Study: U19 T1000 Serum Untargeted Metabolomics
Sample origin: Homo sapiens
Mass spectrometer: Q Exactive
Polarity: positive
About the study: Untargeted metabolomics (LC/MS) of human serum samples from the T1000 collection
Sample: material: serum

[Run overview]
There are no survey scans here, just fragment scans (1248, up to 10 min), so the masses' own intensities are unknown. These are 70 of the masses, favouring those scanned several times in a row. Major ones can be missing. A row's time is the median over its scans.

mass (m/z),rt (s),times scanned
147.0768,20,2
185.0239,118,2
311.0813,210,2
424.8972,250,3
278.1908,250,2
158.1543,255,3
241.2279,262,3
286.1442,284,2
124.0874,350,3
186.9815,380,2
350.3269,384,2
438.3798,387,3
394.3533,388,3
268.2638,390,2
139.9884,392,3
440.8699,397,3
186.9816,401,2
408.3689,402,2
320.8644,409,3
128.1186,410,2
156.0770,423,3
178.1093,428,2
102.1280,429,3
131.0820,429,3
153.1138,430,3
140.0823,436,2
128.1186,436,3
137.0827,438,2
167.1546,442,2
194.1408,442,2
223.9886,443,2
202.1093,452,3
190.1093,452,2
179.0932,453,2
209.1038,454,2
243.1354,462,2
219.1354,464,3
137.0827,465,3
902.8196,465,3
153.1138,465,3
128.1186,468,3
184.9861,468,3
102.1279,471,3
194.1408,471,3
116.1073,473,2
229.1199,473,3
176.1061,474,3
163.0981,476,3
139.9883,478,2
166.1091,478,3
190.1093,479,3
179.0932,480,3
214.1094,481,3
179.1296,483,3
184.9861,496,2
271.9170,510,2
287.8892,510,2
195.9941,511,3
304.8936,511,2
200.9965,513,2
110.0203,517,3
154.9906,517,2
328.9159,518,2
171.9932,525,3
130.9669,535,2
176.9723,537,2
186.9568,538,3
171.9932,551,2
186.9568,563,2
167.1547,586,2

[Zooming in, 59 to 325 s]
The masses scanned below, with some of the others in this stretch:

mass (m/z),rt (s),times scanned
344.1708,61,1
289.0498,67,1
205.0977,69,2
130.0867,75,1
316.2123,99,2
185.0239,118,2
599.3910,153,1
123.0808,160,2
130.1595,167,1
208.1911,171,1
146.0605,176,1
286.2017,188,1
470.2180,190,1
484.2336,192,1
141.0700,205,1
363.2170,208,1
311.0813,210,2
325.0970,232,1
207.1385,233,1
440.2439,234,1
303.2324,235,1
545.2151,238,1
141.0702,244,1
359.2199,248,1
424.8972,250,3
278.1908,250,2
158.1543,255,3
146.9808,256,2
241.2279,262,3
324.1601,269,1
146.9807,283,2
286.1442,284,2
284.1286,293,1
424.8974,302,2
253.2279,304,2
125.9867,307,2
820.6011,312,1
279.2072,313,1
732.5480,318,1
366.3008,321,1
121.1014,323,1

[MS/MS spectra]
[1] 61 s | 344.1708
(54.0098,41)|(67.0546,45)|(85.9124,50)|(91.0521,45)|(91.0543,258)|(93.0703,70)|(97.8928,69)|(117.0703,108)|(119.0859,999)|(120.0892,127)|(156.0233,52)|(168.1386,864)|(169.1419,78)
Precursor loses C6H8O6 to 168.1386. Tentative formulas, best first: C16H26NO7+, score 0.87. The first would be C16H22O7 as [M+NH4]+. If C16H26NO7+: assigned product ions: 168.1386 C10H18NO+, 119.0859 C9H11+, 117.0703 C9H9+, 93.0703 C7H9+, 91.0543 C7H7+, 67.0546 C5H7+. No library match.

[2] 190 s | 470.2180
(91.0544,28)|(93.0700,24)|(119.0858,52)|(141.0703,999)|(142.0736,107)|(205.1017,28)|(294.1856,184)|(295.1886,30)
Precursor loses C6H8O6 to 294.1856. Low-mass fragments fit 141.0703 C11H9+, 119.0858 C9H11+. Formula: undetermined. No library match.

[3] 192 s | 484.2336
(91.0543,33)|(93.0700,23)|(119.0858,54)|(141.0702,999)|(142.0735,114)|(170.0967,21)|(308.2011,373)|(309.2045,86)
Tentatively CN(CC=CC#CC(C)(C)COC1OC(C(=O)O)C(O)C(O)C1O)Cc1cccc2ccccc12 or a related isomer (C27H33NO7, [M+H]+). (p = 0.64).
Peak formulas, by exact mass: 119.0858 = C9H11+ | 141.0702 = C11H9+ | 308.2011 = C21H26NO+

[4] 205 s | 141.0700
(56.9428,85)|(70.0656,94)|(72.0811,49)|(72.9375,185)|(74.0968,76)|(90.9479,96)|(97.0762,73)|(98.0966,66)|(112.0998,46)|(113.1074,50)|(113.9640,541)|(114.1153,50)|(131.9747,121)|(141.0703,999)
Formula: undetermined. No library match.

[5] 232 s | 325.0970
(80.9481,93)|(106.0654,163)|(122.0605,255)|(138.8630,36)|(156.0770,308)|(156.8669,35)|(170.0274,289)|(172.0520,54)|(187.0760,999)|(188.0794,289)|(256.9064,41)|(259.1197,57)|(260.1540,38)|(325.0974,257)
Likely formula C13H16N4O4S ([M+H]+, ion C13H17N4O4S+). (p = 0.80).
Peak formulas, by exact mass: 106.0654 = C7H8N+ | 122.0605 = C7H8NO+ | 156.0770 = C6H10N3O2+ | 170.0274 = C7H8NO2S+ | 259.1197 = C13H15N4O2+ | 325.0974 = C13H17N4O4S+ precursor

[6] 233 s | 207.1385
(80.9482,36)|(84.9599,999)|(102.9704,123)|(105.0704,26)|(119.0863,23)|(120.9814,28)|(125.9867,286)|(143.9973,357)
Tentative composition C13H19O2+. May be an in-source fragment. Some main peaks are unassigned, so the spectrum may be mixed.

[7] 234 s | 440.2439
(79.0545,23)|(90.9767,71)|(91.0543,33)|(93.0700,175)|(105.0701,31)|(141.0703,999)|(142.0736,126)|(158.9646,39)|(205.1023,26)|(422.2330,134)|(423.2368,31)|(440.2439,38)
Tentative composition C26H34NO5+. (p = 0.76).
Peak formulas, by exact mass: 93.0700 = C7H9+ | 141.0703 = C11H9+ | 422.2330 = C26H32NO4+ | 440.2439 = C26H34NO5+ precursor

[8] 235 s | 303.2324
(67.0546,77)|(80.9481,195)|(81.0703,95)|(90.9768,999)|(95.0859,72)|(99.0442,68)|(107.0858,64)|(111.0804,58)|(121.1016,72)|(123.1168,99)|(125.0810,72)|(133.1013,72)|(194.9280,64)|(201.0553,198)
Likely formula C20H30O2 ([M+H]+, ion C20H31O2+). Some main peaks are unassigned, so the spectrum may be mixed.

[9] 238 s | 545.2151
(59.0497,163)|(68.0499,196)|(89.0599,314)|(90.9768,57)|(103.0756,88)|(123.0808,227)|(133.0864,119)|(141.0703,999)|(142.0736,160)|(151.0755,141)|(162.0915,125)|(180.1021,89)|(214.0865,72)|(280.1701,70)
Low-mass fragments fit 141.0703 C11H9+, 133.0864 C6H13O3+, 123.0808 C8H11O+, 103.0756 C5H11O2+, 89.0599 C4H9O2+, 68.0499 C4H6N+, 59.0497 C3H7O+. Often a marker: 89.0599 (polyethylene glycol unit); isomers are possible. Formula: undetermined. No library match.

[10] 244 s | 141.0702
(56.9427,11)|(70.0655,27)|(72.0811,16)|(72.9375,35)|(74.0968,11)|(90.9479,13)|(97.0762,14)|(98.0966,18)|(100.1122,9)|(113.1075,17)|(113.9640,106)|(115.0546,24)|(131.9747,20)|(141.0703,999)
Low-mass fragments fit 115.0546 C9H7+. Formula: undetermined. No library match.

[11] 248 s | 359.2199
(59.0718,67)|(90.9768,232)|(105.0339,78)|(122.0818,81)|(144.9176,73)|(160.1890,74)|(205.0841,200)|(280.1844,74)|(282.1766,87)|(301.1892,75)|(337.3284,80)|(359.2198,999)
Likely formula C20H32O4 ([M+Na]+, ion C20H32NaO4+).

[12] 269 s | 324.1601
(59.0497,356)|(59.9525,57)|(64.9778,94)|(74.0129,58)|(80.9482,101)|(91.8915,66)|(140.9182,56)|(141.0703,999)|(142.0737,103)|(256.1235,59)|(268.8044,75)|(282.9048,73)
Tentative composition C20H22NO3+. (p = 0.83).
Peak formulas, by exact mass: 59.0497 = C3H7O+ | 141.0703 = C11H9+

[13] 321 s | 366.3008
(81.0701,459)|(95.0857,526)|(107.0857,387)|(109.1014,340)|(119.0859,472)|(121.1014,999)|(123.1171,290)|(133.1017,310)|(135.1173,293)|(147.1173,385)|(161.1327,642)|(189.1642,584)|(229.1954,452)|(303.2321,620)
Likely formula C22H36O3 ([M+NH4]+, ion C22H40NO3+). (p = 0.75).
Peak formulas, by exact mass: 81.0701 = C6H9+ | 95.0857 = C7H11+ | 107.0857 = C8H11+ | 109.1014 = C8H13+ | 119.0859 = C9H11+ | 121.1014 = C9H13+ | 123.1171 = C9H15+ | 133.1017 = C10H13+ | 135.1173 = C10H15+ | 147.1173 = C11H15+ | 161.1327 = C12H17+ | 189.1642 = C14H21+ | 303.2321 = C20H31O2+

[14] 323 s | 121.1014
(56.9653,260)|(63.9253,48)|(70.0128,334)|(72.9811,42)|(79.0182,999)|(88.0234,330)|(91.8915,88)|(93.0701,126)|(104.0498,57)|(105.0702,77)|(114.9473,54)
Tentative composition C9H13+. May be an in-source fragment. Some main peaks are unassigned, so the spectrum may be mixed.

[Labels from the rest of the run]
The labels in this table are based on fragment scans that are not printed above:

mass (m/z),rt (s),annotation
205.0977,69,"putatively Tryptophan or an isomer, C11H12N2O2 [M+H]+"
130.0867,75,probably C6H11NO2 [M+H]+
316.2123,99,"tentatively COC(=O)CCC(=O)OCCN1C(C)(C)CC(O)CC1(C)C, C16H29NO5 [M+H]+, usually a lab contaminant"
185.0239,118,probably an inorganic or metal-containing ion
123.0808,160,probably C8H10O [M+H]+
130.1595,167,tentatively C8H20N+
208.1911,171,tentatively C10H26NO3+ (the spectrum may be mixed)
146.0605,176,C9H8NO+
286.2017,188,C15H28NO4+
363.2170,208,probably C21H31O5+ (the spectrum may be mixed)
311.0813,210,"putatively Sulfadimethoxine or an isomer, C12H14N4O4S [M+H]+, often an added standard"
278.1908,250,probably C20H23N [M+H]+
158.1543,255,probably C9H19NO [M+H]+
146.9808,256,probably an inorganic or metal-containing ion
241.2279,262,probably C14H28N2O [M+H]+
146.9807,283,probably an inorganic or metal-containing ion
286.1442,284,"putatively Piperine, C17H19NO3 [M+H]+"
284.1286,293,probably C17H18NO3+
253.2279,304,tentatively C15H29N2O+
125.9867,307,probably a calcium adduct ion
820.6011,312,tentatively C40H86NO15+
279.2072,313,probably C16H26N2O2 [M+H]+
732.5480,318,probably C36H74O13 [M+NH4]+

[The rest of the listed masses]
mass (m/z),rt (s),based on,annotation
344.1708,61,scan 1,unlabelled
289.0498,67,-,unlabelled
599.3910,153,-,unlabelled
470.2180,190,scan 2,unlabelled
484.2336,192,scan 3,"tentatively CN(CC=CC#CC(C)(C)COC1OC(C(=O)O)C(O)C(O)C1O)Cc1cccc2ccccc12 or an isomer, C27H33NO7 [M+H]+"
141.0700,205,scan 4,unlabelled
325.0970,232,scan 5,probably C13H16N4O4S [M+H]+
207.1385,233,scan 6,tentatively C13H19O2+ (the spectrum may be mixed)
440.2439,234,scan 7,tentatively C26H34NO5+
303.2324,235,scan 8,probably C20H30O2 [M+H]+ (the spectrum may be mixed)
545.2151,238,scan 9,unlabelled
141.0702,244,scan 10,unlabelled
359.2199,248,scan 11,probably C20H32O4 [M+Na]+
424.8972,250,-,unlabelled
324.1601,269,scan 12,tentatively C20H22NO3+
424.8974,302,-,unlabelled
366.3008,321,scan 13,probably C22H36O3 [M+NH4]+
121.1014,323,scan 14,tentatively C9H13+ (the spectrum may be mixed)